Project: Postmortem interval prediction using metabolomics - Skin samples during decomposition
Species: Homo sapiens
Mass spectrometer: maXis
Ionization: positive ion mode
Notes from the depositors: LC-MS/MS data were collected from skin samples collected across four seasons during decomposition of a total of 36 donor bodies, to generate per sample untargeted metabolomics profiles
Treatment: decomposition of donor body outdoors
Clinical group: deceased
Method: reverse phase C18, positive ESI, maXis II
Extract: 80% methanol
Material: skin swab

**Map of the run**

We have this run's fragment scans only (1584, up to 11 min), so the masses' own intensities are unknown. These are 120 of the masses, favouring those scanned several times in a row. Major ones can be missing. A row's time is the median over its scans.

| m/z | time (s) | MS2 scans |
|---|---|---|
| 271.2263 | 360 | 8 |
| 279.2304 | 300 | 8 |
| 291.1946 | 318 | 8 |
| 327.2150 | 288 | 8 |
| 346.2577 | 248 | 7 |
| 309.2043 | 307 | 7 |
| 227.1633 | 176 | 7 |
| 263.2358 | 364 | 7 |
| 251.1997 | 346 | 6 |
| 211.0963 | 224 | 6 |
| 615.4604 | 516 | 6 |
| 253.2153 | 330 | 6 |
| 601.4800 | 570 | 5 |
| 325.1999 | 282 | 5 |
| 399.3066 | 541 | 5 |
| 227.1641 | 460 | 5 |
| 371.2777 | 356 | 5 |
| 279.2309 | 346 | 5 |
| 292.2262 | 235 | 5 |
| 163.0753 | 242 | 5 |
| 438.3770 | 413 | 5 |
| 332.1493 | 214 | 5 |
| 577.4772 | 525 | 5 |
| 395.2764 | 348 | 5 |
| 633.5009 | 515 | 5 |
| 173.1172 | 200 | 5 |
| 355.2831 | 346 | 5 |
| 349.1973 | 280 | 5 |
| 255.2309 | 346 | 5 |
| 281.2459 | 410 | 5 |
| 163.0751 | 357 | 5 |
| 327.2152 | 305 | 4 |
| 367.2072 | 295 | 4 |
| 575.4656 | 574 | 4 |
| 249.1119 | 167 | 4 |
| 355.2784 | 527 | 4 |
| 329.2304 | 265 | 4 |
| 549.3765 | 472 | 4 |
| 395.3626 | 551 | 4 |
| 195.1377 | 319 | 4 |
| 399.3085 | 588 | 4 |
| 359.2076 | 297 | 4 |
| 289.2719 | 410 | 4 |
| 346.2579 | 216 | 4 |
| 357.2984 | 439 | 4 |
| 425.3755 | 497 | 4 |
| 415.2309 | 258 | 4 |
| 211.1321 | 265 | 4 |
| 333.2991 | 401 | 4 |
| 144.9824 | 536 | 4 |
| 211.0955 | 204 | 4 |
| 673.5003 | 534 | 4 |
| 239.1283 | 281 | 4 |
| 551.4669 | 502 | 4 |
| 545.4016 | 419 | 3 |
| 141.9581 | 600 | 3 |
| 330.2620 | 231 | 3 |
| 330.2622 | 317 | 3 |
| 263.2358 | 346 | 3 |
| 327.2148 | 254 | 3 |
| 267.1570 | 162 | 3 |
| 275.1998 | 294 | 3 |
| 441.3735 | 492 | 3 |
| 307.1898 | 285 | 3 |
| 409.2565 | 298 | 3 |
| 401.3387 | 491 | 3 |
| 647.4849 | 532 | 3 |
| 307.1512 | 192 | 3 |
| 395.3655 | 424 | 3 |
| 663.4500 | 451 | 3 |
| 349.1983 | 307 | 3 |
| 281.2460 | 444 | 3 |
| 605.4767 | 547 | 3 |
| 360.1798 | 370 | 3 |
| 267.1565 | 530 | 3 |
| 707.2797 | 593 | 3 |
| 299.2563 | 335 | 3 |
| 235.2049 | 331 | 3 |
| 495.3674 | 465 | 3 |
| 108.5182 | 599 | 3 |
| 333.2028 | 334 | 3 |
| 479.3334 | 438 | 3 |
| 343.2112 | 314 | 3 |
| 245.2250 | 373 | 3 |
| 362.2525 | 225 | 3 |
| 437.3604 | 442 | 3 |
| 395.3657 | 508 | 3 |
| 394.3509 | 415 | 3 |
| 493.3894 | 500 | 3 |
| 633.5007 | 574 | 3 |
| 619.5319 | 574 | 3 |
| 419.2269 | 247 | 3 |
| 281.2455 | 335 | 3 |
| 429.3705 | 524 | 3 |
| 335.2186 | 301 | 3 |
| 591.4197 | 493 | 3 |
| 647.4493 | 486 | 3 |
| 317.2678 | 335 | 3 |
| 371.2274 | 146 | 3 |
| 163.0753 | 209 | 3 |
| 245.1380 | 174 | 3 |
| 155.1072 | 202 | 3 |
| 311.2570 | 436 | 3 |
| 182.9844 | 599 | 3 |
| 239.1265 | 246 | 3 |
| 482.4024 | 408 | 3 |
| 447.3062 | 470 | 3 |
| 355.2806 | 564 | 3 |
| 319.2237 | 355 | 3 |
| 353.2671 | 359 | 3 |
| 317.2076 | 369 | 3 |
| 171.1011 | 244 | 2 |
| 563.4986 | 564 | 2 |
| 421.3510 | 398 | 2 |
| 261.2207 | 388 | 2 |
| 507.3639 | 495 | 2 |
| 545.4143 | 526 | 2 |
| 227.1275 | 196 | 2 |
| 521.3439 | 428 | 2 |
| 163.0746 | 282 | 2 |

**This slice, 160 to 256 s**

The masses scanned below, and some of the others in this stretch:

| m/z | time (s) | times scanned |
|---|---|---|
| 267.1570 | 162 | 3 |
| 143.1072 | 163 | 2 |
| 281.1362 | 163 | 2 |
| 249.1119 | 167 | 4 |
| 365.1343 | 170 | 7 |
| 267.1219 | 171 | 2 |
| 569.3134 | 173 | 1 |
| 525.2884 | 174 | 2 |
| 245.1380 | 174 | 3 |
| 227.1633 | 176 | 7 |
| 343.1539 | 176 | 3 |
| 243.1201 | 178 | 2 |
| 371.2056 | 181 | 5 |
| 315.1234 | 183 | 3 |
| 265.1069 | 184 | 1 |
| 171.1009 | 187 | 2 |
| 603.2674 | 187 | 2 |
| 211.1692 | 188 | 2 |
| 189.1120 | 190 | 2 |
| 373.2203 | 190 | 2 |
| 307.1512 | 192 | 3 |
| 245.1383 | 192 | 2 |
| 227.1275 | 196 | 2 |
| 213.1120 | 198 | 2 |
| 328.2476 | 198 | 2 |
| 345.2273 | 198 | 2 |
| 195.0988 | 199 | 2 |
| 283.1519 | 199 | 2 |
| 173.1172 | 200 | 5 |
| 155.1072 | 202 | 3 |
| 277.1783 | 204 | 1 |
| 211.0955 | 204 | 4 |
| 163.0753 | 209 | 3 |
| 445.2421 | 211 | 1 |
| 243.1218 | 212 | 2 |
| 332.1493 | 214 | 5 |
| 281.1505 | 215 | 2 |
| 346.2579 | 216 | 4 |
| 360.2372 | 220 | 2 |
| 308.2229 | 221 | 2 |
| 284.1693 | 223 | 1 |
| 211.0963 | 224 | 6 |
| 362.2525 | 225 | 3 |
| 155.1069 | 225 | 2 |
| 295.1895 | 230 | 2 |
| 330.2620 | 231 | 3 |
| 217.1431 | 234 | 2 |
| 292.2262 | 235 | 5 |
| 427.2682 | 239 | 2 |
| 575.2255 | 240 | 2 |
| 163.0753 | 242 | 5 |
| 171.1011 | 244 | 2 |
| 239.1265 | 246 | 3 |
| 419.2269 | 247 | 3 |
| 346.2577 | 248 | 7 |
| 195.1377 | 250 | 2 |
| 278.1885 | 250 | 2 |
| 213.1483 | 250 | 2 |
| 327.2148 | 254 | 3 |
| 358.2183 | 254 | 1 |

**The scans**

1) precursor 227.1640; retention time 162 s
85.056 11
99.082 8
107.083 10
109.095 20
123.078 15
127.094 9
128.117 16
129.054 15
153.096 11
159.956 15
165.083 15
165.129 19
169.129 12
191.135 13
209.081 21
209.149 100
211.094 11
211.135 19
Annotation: The ion is C13H23O3+. A better scan would help confirm this. Some main peaks are unassigned, so the spectrum may be mixed.

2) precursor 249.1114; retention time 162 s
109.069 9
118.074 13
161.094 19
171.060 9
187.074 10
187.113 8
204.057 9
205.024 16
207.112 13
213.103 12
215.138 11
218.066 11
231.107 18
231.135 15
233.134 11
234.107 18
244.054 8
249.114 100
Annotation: The ion is C14H17O4+. A better scan would help confirm this. Some main peaks are unassigned, so the spectrum may be mixed.

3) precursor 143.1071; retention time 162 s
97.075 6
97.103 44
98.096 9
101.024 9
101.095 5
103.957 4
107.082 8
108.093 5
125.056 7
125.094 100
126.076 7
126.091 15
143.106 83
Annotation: The ion is C8H15O2+. A better scan would help confirm this.

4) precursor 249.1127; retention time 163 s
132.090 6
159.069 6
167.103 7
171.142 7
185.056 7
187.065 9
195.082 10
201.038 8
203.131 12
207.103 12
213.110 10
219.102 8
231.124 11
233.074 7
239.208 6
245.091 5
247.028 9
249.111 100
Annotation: Tentative composition C14H17O4+. A better scan would help confirm this.

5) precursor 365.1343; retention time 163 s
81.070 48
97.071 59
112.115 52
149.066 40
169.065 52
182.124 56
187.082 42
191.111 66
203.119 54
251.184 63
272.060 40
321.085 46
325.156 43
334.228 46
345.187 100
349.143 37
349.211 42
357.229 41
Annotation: The ion is C20H22NaO5+. This ion alone may not settle the call.

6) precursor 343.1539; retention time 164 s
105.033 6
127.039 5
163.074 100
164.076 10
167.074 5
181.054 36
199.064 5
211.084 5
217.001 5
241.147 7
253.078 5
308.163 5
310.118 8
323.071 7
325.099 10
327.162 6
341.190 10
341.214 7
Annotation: Likely Di(propylene glycol) dibenzoate, CC(COCC(C)OC(=O)c1ccccc1)OC(=O)c1ccccc1 (C20H22O5, [M+H]+).
Peak formulas, by exact mass: 105.033 C7H5O+ benzoyl; 127.039 C6H7O3+; 163.074 C10H11O2+ from *CC(C)OC(=O)c1ccccc1
Ranked candidates for C20H22O5 [M+H]+: Di(propylene glycol) dibenzoate, CC(COCC(C)OC(=O)c1ccccc1)OC(=O)c1ccccc1 (0.83); other (0.17)

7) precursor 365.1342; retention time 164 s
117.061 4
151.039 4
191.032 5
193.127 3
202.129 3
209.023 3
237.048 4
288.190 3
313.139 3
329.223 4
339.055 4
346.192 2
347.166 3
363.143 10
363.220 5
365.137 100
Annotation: Tentative composition C20H22NaO5+. This ion alone may not settle the call.

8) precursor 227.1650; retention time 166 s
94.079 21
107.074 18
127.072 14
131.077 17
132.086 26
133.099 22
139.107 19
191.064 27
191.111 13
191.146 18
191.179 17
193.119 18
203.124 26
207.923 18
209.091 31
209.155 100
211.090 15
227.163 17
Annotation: Tentative composition C13H23O3+. A better scan would help confirm this. Some main peaks are unassigned, so the spectrum may be mixed.

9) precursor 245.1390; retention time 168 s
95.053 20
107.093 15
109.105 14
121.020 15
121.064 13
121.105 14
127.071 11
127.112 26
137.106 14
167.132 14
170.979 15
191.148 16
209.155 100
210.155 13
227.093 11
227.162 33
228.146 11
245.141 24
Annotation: Tentative composition C12H21O5+. A better scan would help confirm this. Some main peaks are unassigned, so the spectrum may be mixed.

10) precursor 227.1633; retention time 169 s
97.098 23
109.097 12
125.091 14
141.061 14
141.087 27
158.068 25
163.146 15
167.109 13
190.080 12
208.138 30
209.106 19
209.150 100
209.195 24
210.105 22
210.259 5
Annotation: Tentative composition C13H23O3+. Some main peaks are unassigned, so the spectrum may be mixed.

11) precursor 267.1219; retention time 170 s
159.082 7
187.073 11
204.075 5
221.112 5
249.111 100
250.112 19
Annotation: Tentatively fepitrizol, Cn1nc(-c2cccnc2)nc1-c1ccccc1CO (C15H14N4O, [M+H]+). A better scan would help confirm this.
Peak formulas, by exact mass: 159.082 C11H11O+; 249.111 C15H13N4+
Ranked candidates for C15H14N4O [M+H]+: fepitrizol, Cn1nc(-c2cccnc2)nc1-c1ccccc1CO (0.66); other (0.34)

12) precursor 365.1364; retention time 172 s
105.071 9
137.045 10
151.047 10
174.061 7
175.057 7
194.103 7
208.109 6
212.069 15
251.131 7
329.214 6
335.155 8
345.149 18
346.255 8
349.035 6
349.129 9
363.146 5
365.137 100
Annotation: The ion is C20H22NaO5+. This ion alone may not settle the call.

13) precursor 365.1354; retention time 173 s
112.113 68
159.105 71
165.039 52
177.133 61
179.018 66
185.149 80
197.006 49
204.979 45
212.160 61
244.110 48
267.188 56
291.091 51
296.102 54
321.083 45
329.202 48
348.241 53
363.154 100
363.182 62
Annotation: By mass alone: 112.113 C7H14N+. No formula scored well. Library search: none.

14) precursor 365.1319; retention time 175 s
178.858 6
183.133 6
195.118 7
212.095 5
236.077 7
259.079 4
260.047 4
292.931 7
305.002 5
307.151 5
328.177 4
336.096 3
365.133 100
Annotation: Tentative composition C20H22NaO5+. This ion alone may not settle the call.

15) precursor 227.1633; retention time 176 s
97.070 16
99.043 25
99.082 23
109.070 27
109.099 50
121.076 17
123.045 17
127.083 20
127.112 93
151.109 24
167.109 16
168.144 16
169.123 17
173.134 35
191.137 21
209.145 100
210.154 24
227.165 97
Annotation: Tentative composition C13H23O3+. A better scan would help confirm this. Some main peaks are unassigned, so the spectrum may be mixed.

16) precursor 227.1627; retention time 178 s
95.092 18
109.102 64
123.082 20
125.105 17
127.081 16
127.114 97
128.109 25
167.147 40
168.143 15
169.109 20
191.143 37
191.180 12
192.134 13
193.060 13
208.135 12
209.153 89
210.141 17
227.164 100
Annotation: Tentative composition C13H23O3+. Some main peaks are unassigned, so the spectrum may be mixed.

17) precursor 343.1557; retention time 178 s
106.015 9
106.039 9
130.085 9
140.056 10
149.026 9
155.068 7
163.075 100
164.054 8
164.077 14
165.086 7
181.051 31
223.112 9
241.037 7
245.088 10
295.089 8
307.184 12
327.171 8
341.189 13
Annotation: Tentative composition C20H23O5+.
Peak formulas, by exact mass: 163.075 C10H11O2+; 181.051 C9H9O4+; 223.112 C16H15O+
Ranked candidates for C20H22O5 [M+H]+: Di(propylene glycol) dibenzoate, CC(COCC(C)OC(=O)c1ccccc1)OC(=O)c1ccccc1 (0.43); other (0.57)

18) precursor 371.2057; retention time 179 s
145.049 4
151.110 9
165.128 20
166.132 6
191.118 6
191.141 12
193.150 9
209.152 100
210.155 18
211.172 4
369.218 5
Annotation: Tentative composition C19H31O7+. A better scan would help confirm this.
Peak formulas, by exact mass: 145.049 C6H9O4+; 165.128 C11H17O+; 191.141 C13H19O+; 209.152 C13H21O2+; 211.172 C13H23O2+

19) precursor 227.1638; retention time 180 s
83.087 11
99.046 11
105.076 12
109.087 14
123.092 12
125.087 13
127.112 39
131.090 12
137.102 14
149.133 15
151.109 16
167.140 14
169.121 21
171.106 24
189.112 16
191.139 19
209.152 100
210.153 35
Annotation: Likely formula C13H22O3 ([M+H]+, ion C13H23O3+).

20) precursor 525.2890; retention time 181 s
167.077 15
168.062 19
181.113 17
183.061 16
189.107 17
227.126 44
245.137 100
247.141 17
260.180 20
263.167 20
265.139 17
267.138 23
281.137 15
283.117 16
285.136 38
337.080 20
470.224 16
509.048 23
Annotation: Tentative composition C24H45O12+. This ion alone may not settle the call.
Peak formulas, by exact mass: 227.126 C12H19O4+; 245.137 C12H21O5+; 263.167 C16H23O3+; 267.138 C18H19O2+; 281.137 C15H21O5+; 283.117 C14H19O6+; 285.136 C14H21O6+

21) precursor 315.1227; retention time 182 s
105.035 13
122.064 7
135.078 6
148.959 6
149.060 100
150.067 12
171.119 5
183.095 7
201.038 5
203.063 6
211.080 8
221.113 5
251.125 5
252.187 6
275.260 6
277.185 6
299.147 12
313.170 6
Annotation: Tentatively Diethylene glycol dibenzoate, O=C(OCCOCCOC(=O)c1ccccc1)c1ccccc1 or a related isomer (C18H18O5, [M+H]+).
Peak formulas, by exact mass: 105.035 C7H5O+; 149.060 C9H9O2+
Ranked candidates for C18H18O5 [M+H]+: Diethylene glycol dibenzoate, O=C(OCCOCCOC(=O)c1ccccc1)c1ccccc1 (0.43); other (0.57)

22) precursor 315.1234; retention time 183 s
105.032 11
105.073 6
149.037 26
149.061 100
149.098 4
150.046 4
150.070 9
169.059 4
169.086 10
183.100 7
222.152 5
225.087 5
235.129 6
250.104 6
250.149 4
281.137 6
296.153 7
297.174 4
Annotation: Likely formula C18H18O5 ([M+H]+, ion C18H19O5+). A better scan would help confirm this.
Peak formulas, by exact mass: 105.032 C7H5O+; 149.061 C9H9O2+; 169.086 C9H13O3+; 183.100 C10H15O3+
Ranked candidates for C18H18O5 [M+H]+: 4'-Hydroxyenterolactone, O=C1OCC(Cc2ccc(O)c(O)c2)C1Cc1cccc(O)c1 (0.06); 2'-Hydroxyenterolactone, O=C1OCC(Cc2cccc(O)c2O)C1Cc1cccc(O)c1 (0.05); 6'-Hydroxyenterolactone, O=C1OCC(Cc2cc(O)ccc2O)C1Cc1cccc(O)c1 (0.04); other (0.85)

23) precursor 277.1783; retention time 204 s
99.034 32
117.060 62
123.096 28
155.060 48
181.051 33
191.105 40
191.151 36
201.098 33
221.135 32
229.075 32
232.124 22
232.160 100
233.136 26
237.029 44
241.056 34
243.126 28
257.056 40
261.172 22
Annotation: Tentative composition C15H26NaO3+. This ion alone may not settle the call. Some main peaks are unassigned, so the spectrum may be mixed.

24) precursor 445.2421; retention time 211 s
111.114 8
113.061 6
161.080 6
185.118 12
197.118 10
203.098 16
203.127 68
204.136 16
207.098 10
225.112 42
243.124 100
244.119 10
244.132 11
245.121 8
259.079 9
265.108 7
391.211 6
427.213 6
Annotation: No formula scored well. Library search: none.

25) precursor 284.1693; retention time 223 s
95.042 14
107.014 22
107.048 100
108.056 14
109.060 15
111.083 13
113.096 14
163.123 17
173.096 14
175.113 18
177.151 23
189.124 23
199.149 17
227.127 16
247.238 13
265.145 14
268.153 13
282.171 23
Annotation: No formula scored well. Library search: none.

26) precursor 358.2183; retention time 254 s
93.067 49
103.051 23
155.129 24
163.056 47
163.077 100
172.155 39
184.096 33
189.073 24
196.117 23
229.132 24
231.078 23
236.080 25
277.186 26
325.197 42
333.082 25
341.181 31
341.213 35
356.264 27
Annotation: Tentative composition C18H32NO6+. A better scan would help confirm this. Some main peaks are unassigned, so the spectrum may be mixed.

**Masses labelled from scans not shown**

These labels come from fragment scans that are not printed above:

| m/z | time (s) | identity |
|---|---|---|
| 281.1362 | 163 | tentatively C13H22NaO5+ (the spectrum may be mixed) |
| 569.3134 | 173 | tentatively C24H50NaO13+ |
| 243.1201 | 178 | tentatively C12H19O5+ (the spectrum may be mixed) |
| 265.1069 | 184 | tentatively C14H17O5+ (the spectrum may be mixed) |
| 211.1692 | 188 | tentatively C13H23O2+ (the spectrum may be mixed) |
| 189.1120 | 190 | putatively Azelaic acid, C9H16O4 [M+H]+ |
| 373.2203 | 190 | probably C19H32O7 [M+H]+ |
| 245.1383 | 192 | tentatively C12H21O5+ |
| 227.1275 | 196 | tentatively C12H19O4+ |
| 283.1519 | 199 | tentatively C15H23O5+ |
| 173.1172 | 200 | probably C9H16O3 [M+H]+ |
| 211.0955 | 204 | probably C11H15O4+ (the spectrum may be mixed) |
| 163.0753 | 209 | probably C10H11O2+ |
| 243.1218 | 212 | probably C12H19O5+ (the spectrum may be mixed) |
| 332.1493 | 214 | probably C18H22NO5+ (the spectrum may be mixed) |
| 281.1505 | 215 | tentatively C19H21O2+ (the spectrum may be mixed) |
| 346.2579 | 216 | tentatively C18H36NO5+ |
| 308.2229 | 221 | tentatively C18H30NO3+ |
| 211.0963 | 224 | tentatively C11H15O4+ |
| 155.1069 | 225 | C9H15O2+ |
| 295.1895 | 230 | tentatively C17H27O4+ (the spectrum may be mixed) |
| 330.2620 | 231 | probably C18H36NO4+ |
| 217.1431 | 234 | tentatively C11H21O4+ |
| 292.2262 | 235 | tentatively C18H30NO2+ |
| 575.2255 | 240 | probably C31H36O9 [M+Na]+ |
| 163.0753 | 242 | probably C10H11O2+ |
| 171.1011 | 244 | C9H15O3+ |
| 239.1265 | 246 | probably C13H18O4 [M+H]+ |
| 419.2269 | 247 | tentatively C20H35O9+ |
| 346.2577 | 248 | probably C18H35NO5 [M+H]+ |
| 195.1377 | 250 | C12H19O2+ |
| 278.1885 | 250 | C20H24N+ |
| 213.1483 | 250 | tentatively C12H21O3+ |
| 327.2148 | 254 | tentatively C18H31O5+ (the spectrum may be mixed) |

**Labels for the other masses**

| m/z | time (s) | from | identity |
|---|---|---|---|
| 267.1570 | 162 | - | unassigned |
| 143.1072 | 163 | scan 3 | probably C8H15O2+ |
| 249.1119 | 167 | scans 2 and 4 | probably C14H17O4+ (the spectrum may be mixed) |
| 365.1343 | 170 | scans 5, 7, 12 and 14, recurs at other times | probably C20H22NaO5+ (perhaps background, or a peak's tail) |
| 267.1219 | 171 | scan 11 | tentatively fepitrizol, C15H14N4O [M+H]+ |
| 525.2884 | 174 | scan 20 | tentatively C24H45O12+ |
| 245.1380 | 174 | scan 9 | tentatively C12H21O5+ (the spectrum may be mixed) |
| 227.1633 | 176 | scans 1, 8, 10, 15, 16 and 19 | probably C13H22O3 [M+H]+ |
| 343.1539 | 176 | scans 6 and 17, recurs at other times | likely Di(propylene glycol) dibenzoate, C20H22O5 [M+H]+, usually a lab contaminant (perhaps background, or a peak's tail) |
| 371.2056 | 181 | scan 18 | tentatively C19H31O7+ |
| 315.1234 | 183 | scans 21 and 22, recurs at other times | tentatively Diethylene glycol dibenzoate or an isomer, C18H18O5 [M+H]+, usually a lab contaminant (perhaps background, or a peak's tail) |
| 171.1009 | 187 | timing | probably [M+H-H2O]+ of the molecule that gives 189.1120 (putatively Azelaic acid) |
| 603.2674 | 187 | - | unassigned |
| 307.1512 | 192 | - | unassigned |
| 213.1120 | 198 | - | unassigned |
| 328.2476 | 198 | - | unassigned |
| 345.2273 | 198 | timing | probably [2M+H]+ of the molecule that gives 173.1172 (C9H16O3) |
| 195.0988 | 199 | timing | probably [M+Na]+ of the molecule that gives 173.1172 (C9H16O3) |
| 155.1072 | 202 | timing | probably [M+H-H2O]+ of the molecule that gives 173.1172 (C9H16O3) |
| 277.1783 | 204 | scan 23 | tentatively C15H26NaO3+ (the spectrum may be mixed) |
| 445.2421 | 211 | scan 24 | unassigned |
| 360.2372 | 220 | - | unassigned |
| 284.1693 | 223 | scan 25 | unassigned |
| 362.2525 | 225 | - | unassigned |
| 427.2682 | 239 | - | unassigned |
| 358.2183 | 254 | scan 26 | tentatively C18H32NO6+ (the spectrum may be mixed) |

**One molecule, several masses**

- At 190 s, 2 masses probably come from one molecule, putatively Azelaic acid (C9H16O4): 189.1120 [M+H]+ and 171.1009 [M+H-H2O]+.
- At 200 s, 4 masses probably come from one molecule, C9H16O3: 173.1172 [M+H]+, 195.0988 [M+Na]+, 155.1072 [M+H-H2O]+ and 345.2273 [2M+H]+.